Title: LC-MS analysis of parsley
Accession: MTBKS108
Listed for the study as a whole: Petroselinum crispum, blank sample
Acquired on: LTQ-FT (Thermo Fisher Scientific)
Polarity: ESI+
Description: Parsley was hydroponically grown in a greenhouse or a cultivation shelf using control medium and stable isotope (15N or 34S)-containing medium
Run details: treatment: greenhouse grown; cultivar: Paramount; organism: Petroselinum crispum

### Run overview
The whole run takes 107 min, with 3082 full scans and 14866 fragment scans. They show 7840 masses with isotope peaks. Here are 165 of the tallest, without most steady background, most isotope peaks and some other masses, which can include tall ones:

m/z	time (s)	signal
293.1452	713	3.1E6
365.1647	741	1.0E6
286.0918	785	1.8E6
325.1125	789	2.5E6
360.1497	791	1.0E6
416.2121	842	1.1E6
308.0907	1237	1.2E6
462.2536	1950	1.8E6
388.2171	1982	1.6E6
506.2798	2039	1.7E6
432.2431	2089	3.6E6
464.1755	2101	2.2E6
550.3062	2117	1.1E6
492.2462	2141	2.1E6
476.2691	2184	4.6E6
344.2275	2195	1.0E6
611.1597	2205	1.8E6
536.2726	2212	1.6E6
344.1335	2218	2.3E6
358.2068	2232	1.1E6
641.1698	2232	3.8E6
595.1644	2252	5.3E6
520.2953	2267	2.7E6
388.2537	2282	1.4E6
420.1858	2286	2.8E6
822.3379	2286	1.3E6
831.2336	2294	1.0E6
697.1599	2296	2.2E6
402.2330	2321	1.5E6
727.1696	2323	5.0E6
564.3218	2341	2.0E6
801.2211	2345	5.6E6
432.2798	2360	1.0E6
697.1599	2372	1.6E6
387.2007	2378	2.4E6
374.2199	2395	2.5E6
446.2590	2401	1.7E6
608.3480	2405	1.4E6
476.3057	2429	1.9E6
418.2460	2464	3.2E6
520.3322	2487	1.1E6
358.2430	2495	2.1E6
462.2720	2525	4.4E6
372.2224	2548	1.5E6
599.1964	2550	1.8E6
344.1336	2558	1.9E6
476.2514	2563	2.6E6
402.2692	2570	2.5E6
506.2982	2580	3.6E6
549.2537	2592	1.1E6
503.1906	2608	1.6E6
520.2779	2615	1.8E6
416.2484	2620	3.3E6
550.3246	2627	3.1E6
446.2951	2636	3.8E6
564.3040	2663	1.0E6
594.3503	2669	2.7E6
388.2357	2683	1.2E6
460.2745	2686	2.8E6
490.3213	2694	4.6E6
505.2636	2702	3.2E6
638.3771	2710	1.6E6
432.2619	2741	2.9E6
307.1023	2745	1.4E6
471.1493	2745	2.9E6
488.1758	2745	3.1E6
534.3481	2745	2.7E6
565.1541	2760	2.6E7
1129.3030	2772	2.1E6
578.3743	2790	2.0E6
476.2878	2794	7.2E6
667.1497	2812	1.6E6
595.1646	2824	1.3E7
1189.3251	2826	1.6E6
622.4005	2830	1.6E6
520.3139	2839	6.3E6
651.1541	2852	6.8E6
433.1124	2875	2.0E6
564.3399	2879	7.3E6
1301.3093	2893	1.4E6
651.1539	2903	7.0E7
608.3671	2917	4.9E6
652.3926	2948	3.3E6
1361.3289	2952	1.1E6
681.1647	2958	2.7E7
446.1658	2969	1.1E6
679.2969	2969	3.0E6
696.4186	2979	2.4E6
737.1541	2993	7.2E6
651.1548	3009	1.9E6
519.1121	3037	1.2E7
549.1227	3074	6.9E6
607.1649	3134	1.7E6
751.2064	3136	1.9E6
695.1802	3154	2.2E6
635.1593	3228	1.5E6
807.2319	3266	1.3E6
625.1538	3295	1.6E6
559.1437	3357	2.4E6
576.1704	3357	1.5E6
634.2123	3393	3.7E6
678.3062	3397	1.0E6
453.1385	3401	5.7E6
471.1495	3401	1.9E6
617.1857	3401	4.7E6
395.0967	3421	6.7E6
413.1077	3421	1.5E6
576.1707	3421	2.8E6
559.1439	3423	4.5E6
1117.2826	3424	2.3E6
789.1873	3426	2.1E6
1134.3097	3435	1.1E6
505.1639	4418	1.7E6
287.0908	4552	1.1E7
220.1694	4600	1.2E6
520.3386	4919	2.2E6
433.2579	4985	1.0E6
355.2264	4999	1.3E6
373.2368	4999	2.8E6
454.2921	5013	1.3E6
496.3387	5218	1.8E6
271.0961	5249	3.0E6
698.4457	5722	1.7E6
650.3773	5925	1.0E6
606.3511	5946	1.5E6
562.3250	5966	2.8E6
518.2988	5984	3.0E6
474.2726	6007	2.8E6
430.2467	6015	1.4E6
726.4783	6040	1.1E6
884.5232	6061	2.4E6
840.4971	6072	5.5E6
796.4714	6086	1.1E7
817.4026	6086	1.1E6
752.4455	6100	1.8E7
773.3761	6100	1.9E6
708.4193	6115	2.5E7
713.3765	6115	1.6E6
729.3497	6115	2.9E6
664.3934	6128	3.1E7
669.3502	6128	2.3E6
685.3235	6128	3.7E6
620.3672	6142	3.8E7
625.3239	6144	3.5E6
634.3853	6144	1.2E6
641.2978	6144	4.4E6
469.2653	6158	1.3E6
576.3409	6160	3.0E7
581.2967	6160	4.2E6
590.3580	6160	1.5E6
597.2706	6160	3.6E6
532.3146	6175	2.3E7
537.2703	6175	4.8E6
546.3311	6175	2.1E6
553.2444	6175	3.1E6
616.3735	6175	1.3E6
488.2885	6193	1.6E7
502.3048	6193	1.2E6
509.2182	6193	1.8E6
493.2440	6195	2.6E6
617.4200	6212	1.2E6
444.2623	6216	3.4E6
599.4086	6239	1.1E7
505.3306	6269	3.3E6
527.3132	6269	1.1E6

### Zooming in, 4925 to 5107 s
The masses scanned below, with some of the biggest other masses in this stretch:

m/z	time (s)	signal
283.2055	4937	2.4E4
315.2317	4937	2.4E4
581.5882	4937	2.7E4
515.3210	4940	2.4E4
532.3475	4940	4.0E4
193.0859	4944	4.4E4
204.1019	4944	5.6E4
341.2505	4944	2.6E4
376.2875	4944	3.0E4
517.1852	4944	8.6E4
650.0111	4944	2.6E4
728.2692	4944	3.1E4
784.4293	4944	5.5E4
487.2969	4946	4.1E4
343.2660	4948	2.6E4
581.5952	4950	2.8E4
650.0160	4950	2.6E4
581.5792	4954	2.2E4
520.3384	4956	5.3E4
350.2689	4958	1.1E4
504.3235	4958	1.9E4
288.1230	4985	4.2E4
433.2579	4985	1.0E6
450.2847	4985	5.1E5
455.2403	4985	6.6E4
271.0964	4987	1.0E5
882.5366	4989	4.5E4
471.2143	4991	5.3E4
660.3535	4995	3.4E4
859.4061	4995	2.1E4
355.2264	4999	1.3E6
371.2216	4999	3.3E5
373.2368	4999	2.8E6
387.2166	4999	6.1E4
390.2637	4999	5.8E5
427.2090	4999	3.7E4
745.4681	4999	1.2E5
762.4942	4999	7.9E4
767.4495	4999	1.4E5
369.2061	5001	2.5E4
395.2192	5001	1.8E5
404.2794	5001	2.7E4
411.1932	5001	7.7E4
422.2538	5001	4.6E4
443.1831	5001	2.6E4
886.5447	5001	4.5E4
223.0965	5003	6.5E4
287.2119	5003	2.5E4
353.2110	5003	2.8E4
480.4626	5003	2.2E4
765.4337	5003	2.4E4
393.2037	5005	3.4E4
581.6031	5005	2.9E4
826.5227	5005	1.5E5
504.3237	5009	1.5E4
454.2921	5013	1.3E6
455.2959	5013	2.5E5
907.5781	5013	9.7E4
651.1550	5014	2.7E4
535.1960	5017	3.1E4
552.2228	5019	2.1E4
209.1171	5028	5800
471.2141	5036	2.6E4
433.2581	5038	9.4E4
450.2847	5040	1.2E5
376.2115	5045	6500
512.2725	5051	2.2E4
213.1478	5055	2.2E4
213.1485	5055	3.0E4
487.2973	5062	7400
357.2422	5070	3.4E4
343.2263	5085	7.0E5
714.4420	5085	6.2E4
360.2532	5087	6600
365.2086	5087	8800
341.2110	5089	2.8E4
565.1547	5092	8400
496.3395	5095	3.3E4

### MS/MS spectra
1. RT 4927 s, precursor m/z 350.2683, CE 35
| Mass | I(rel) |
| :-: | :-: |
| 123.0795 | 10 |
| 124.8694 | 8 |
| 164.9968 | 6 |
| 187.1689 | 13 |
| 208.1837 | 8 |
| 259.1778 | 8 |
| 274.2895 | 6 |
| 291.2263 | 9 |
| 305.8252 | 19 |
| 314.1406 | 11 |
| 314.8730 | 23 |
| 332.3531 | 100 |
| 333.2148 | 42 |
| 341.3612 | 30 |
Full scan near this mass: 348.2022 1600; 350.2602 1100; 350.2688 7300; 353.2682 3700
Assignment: Ion formula probably C21H36NO3+. Some main peaks are unassigned, so the spectrum may be mixed.

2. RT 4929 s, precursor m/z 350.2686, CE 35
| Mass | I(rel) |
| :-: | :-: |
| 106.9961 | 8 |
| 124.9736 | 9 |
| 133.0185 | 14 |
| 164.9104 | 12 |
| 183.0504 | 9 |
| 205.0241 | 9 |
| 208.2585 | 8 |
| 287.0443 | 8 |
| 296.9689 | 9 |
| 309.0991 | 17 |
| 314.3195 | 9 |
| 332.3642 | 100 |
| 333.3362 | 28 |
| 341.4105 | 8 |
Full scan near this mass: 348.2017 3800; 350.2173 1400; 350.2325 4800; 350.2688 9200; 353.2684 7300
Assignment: Ion formula probably C21H36NO3+. Some main peaks are unassigned, so the spectrum may be mixed.

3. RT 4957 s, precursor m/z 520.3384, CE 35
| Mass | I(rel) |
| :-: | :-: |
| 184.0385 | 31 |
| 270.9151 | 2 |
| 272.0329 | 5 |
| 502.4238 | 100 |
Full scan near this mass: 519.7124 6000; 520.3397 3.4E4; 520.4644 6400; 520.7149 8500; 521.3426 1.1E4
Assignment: Ion formula probably C26H51NO7P+. A better scan would help confirm this. Some main peaks are unassigned, so the spectrum may be mixed. The spectrum may be mixed.

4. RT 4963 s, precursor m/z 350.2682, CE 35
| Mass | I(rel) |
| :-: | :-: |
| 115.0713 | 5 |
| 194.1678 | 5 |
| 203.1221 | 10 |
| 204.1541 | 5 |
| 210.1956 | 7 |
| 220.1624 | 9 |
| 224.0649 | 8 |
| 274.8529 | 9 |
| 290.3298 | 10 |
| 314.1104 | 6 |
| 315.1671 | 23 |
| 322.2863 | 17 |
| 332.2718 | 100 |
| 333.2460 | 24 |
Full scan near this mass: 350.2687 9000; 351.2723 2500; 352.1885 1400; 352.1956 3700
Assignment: Ion formula probably C21H36NO3+. Some main peaks are unassigned, so the spectrum may be mixed.

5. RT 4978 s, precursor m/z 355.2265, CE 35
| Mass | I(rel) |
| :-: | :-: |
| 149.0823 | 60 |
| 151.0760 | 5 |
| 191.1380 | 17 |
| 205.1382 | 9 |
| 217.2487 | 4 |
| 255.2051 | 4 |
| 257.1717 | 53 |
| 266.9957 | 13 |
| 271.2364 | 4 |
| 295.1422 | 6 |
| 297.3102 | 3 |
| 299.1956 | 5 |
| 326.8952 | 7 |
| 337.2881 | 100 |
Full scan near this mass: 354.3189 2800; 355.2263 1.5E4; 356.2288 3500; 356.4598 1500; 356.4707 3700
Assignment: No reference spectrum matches. No confident formula.

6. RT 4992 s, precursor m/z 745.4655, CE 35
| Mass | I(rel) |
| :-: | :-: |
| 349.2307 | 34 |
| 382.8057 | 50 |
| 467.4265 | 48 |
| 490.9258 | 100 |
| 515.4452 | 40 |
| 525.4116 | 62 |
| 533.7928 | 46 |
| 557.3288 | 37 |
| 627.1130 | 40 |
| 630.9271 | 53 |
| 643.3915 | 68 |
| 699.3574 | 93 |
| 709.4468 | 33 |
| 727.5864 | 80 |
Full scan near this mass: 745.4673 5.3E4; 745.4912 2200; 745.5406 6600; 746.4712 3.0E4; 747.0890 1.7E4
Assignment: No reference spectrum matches. No confident formula. Losses from the precursor: 2 H2O to 709.4468.

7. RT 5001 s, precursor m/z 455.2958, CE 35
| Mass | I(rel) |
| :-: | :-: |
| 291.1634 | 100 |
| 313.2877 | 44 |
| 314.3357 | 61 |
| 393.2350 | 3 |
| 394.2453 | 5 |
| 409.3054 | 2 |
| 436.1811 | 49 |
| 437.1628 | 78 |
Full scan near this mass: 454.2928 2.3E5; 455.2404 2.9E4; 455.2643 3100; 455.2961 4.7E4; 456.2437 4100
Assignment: Ion formula probably C21H45NO7P+. The selected precursor is its M+1 isotope peak.

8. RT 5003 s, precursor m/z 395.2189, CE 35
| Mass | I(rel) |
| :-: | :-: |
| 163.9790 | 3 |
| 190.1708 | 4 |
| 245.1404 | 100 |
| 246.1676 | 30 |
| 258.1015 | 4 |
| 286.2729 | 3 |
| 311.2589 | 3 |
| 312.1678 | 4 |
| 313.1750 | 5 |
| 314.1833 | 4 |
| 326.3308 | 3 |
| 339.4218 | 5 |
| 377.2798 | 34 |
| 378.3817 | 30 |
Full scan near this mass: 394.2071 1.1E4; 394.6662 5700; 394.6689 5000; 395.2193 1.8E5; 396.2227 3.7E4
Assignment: Ion formula probably C21H27N6O2+. (p = 0.53).
Fragment ions: 245.1404 C13H17N4O+

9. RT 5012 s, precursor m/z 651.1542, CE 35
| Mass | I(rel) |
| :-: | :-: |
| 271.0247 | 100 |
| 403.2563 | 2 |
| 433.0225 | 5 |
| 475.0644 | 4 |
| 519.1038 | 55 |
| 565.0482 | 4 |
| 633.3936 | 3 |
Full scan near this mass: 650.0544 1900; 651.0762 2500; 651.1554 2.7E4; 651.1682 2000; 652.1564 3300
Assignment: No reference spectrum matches. Candidate ion formulas, none certain: C21H37N2O17P2+ 0.12.

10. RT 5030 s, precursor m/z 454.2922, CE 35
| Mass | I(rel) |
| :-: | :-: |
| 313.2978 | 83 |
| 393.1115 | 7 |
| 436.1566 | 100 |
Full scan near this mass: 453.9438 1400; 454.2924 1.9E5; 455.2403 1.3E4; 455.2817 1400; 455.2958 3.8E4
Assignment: Ion formula probably C21H45NO7P+. Some main peaks are unassigned, so the spectrum may be mixed.

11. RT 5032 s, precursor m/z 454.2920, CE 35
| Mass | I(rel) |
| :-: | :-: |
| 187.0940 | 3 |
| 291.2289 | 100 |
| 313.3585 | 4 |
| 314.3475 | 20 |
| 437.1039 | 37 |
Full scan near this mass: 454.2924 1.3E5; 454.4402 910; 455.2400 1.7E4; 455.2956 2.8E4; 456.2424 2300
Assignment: Ion formula probably C21H45NO7P+. A better scan would help confirm this.

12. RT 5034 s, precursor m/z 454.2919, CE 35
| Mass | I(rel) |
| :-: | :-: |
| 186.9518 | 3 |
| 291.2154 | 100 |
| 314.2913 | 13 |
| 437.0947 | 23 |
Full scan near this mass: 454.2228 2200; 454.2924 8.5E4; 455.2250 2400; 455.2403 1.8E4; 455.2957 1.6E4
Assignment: Ion formula probably C21H45NO7P+. A better scan would help confirm this.

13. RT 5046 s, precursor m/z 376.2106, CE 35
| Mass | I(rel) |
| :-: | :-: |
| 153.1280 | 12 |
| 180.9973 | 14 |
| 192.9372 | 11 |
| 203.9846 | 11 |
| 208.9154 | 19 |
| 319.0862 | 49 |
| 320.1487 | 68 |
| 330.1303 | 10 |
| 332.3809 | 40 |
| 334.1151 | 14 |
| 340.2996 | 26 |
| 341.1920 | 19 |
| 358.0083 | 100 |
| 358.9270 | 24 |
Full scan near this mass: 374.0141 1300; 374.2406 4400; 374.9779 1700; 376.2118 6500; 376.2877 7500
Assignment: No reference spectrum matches. No confident formula. Losses from the precursor: C4H8 to 320.1487. The spectrum may be mixed.

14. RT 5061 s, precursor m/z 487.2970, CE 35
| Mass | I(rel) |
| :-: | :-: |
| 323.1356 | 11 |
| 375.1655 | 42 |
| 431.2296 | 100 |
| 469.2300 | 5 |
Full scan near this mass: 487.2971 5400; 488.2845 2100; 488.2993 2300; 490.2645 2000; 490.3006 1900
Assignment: Ion formula probably C29H44O4P+. Some main peaks are unassigned, so the spectrum may be mixed.

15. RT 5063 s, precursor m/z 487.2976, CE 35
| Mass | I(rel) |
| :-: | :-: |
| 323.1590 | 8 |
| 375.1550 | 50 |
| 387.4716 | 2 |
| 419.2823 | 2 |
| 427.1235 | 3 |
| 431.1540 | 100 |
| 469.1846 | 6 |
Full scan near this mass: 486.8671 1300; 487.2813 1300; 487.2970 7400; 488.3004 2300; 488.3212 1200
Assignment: Ion formula probably C29H44O4P+. A better scan would help confirm this. Some main peaks are unassigned, so the spectrum may be mixed.

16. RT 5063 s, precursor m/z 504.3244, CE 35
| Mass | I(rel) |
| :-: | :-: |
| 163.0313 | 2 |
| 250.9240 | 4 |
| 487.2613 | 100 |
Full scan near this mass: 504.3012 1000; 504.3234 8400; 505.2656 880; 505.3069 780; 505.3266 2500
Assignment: Ion formula probably C29H47NO4P+. This ion alone may not settle the call. Some main peaks are unassigned, so the spectrum may be mixed.

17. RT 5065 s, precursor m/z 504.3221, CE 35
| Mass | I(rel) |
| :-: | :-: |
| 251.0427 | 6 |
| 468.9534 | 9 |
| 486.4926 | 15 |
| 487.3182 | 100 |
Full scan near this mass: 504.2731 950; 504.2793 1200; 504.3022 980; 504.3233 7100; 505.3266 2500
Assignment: Ion formula probably C29H47NO4P+. This ion alone may not settle the call.

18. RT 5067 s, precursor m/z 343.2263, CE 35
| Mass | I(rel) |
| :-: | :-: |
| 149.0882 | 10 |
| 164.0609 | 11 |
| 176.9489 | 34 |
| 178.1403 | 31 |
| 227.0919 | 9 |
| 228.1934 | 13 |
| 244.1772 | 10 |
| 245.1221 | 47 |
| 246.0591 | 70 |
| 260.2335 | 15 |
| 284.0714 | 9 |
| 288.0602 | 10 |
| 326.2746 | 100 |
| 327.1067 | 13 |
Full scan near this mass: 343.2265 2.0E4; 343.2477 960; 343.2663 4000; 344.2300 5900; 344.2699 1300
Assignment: Ion formula probably C22H31O3+. A better scan would help confirm this. Some main peaks are unassigned, so the spectrum may be mixed.

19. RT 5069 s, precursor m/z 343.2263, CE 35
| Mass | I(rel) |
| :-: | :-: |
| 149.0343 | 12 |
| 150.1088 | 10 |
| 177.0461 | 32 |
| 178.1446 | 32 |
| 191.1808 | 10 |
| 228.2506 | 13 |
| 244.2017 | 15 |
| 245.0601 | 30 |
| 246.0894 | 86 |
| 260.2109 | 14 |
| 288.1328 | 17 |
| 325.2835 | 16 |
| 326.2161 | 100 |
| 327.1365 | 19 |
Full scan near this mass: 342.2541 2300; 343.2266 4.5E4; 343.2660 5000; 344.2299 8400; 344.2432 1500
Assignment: Ion formula probably C22H31O3+. A better scan would help confirm this. Some main peaks are unassigned, so the spectrum may be mixed.

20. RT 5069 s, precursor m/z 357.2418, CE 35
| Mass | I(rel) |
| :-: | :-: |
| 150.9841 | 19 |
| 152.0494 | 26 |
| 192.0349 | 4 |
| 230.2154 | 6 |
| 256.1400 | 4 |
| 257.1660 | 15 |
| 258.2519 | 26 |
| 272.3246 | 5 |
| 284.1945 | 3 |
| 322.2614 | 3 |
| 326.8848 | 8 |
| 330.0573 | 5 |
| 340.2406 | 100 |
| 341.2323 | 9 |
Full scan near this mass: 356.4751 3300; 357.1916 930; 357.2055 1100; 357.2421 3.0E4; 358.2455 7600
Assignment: Ion formula probably C23H33O3+. (p = 0.66).
Fragment ions: 340.2406 C23H32O2+•

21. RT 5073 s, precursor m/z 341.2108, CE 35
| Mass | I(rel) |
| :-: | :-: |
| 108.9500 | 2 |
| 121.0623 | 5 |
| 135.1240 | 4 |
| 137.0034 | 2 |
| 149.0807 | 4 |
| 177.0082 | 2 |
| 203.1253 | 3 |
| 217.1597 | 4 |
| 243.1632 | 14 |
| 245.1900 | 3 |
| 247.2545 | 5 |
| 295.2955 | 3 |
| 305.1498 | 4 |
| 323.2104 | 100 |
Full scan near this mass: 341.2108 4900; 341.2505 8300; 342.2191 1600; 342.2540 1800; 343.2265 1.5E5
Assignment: Ion formula probably C22H29O3+. A better scan would help confirm this. Some main peaks are unassigned, so the spectrum may be mixed. The spectrum may be mixed.

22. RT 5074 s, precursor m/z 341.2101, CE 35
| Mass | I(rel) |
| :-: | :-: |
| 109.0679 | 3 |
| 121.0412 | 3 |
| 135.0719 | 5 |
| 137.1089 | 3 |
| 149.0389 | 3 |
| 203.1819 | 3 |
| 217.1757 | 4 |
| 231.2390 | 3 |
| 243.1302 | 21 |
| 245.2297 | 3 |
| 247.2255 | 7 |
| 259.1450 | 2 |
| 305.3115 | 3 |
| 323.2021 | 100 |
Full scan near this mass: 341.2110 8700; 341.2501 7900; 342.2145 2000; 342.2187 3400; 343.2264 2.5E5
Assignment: Ion formula probably C22H29O3+. (p = 0.85) The spectrum may be mixed.
Fragment ions: 323.2021 C22H27O2+ loss of H2O

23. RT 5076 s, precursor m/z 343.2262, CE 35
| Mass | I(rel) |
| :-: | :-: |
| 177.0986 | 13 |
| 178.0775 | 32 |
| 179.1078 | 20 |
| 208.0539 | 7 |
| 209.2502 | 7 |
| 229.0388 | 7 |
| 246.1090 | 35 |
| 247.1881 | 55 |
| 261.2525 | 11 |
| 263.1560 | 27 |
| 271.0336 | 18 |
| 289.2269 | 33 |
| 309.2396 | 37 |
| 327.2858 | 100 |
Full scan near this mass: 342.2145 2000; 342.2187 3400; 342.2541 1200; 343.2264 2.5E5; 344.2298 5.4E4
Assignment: Ion formula probably C22H31O3+. A better scan would help confirm this. Some main peaks are unassigned, so the spectrum may be mixed.

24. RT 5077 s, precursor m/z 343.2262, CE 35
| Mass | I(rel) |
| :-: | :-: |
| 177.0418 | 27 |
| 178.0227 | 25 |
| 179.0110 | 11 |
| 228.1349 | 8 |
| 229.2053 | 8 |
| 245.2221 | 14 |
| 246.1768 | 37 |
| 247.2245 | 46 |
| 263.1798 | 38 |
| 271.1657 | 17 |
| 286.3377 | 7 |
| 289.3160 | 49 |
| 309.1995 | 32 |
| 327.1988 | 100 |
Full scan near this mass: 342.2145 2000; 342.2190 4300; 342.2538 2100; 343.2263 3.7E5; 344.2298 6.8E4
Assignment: Ion formula probably C22H31O3+. A better scan would help confirm this. Some main peaks are unassigned, so the spectrum may be mixed.

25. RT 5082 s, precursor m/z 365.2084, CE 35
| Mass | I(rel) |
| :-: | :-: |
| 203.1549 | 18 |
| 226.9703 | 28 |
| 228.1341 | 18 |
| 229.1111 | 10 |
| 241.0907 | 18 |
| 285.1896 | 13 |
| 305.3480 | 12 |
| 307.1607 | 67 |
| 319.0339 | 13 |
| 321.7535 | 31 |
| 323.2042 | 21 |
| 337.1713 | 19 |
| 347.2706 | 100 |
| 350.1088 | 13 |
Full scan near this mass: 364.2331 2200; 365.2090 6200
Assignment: Ion formula probably C22H30NaO3+. This ion alone may not settle the call. Some main peaks are unassigned, so the spectrum may be mixed.

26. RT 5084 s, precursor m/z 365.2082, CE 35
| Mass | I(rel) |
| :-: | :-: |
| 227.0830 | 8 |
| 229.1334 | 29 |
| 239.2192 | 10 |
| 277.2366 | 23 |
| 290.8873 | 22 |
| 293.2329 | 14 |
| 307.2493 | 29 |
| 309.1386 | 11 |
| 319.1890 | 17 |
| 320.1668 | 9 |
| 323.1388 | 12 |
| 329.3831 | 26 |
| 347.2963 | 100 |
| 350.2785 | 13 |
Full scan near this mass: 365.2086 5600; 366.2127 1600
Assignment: Ion formula probably C22H30NaO3+. This ion alone may not settle the call. Some main peaks are unassigned, so the spectrum may be mixed.

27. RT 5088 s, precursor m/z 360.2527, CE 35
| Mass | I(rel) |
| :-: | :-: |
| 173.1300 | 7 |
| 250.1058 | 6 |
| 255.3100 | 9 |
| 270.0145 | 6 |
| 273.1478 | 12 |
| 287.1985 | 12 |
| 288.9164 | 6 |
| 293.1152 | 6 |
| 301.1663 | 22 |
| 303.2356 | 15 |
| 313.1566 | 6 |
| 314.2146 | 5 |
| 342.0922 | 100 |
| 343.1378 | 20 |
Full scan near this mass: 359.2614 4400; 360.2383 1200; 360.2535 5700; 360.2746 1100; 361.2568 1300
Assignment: Elutes with scan 25, and together they fit one molecule, C22H30O3, as [M+Na]+ there and [M+NH4]+ here. That would make the ion C22H34NO3+.

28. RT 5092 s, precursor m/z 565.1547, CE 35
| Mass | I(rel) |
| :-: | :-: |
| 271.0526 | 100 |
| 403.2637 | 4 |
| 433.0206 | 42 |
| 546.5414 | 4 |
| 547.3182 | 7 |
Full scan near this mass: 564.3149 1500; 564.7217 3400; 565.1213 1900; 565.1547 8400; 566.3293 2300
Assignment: Ion formula probably C26H29O14+. A better scan would help confirm this.

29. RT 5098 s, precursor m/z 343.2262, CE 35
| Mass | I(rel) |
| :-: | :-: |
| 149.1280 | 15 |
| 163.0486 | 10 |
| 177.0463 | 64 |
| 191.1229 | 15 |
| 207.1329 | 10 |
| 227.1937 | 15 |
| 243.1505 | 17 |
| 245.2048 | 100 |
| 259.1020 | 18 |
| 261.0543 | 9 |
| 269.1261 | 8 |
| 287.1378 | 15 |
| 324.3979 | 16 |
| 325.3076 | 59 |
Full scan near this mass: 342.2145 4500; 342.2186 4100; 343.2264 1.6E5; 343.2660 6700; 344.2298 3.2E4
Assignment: This mass peaks at the same time as that of scan 25, and the two masses fit one molecule, C22H30O3, as [M+Na]+ there and [M+H]+ here. So this ion is probably C22H31O3+.

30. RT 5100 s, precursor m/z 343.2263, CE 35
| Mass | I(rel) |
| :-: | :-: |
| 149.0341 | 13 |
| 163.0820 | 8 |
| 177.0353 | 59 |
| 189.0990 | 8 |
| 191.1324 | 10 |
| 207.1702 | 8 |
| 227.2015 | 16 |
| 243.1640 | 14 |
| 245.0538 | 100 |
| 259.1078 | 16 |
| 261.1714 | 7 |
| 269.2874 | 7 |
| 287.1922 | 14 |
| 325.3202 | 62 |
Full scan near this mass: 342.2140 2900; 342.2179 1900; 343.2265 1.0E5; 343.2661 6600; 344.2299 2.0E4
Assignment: This mass peaks at the same time as that of scan 25, and together they fit one molecule, C22H30O3, as [M+Na]+ there and [M+H]+ here. That would make the ion C22H31O3+.

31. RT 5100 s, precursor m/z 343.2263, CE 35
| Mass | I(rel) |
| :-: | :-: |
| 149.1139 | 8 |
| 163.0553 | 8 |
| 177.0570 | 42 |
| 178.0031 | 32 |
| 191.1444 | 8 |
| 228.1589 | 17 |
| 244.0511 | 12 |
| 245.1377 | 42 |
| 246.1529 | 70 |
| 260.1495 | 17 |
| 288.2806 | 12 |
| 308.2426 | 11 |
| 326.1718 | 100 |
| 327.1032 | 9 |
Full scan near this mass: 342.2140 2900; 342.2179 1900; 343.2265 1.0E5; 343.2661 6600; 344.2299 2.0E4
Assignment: This mass peaks at the same time as that of scan 25, and the two masses fit one molecule, C22H30O3, as [M+Na]+ there and [M+H]+ here. So this ion is probably C22H31O3+.

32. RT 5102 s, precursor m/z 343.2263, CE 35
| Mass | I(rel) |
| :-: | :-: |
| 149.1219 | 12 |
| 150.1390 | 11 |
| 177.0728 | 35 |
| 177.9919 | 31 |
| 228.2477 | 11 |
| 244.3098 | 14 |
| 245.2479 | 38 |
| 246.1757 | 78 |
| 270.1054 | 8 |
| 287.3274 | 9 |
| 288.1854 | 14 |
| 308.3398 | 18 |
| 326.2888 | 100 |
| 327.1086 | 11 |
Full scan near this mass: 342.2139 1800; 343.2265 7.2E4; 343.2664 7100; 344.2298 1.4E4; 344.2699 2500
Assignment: This mass peaks at the same time as that of scan 25, and the two masses fit one molecule, C22H30O3, as [M+Na]+ there and [M+H]+ here. That would make the ion C22H31O3+.

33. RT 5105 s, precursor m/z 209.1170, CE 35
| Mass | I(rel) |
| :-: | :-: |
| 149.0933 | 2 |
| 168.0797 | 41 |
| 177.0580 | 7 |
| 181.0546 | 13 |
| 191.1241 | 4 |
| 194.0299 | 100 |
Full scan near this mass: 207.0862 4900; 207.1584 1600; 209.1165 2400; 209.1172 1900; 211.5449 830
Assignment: Ion formula probably C12H17O3+. The call may need more than this one scan. Some main peaks are unassigned, so the spectrum may be mixed.

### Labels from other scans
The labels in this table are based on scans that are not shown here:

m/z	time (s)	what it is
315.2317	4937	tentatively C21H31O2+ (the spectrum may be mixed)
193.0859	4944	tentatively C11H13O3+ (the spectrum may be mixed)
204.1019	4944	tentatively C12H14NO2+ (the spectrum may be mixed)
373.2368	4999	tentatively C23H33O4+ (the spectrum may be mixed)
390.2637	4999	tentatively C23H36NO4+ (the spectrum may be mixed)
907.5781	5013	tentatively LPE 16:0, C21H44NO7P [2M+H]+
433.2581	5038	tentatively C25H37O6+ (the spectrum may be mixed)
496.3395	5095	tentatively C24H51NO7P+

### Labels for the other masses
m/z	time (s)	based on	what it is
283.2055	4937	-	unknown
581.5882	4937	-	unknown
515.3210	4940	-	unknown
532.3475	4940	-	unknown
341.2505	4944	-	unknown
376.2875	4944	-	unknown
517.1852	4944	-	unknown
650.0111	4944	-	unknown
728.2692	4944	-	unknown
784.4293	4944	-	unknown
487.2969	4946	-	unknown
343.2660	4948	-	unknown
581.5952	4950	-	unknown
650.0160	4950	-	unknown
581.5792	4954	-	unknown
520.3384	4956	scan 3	tentatively C26H51NO7P+ (the spectrum may be mixed)
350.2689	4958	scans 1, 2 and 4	tentatively C21H36NO3+ (the spectrum may be mixed)
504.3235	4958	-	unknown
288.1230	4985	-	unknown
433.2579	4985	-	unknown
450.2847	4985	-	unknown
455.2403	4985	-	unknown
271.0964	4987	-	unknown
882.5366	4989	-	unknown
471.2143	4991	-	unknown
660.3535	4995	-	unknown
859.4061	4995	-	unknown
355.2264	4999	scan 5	unknown
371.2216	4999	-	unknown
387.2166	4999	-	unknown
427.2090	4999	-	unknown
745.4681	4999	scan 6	unknown
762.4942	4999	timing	probably [2M+NH4]+ of the molecule that gives 373.2368 (tentatively C23H32O4)
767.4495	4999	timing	probably [2M+Na]+ of the molecule that gives 373.2368 (tentatively C23H32O4)
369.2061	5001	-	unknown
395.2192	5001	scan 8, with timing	tentatively C21H27N6O2+, though it may just be [M+Na]+ of the molecule that gives 373.2368 (tentatively C23H32O4)
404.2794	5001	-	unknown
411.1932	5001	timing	probably [M+K]+ of the molecule that gives 373.2368 (tentatively C23H32O4)
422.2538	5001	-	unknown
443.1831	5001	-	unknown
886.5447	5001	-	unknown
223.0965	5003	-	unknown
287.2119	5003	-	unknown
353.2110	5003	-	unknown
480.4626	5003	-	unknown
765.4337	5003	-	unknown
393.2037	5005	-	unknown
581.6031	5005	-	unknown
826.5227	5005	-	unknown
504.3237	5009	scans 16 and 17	tentatively C29H47NO4P+ (the spectrum may be mixed)
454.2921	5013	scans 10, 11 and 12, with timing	probably [M+H]+ of the molecule that gives 907.5781 (tentatively LPE 16:0)
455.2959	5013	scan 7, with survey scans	probably an isotope peak of 454.2921
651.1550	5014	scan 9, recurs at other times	unknown (perhaps background, or a peak's tail)
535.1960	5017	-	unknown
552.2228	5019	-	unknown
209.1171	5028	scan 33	tentatively C12H17O3+ (the spectrum may be mixed)
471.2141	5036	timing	probably [M+K]+ of the molecule that gives 433.2581 (tentatively C25H36O6)
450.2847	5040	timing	probably [M+NH4]+ of the molecule that gives 433.2581 (tentatively C25H36O6)
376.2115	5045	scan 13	unknown
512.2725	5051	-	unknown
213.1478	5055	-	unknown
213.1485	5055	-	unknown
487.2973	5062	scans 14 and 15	tentatively C29H44O4P+ (the spectrum may be mixed)
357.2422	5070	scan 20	tentatively C23H33O3+
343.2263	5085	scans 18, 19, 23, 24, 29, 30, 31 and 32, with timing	probably [M+H]+ of the molecule that gives 365.2086 (tentatively C22H30O3)
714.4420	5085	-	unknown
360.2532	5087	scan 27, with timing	probably [M+NH4]+ of the molecule that gives 365.2086 (tentatively C22H30O3)
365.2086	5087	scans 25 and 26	tentatively C22H30NaO3+ (the spectrum may be mixed), which with 343.2263 and 360.2532 fits [M+Na]+ of C22H30O3
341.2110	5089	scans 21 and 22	tentatively C22H29O3+ (the spectrum may be mixed)
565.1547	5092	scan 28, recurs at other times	tentatively C26H29O14+ (perhaps background, or a peak's tail)

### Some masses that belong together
- At 4999 s, 4 masses probably come from one molecule, C23H32O4: 373.2368 [M+H]+, 411.1932 [M+K]+, 767.4495 [2M+Na]+ and 762.4942 [2M+NH4]+.
- At 5013 s, 2 masses probably come from one molecule, tentatively LPE 16:0 (C21H44NO7P): 907.5781 [2M+H]+ and 454.2921 [M+H]+.
- At 5038 s, 3 masses probably come from one molecule, C25H36O6: 433.2581 [M+H]+, 450.2847 [M+NH4]+ and 471.2141 [M+K]+.
- At 5087 s, 3 masses probably come from one molecule, C22H30O3: 365.2086 [M+Na]+, 343.2263 [M+H]+ and 360.2532 [M+NH4]+.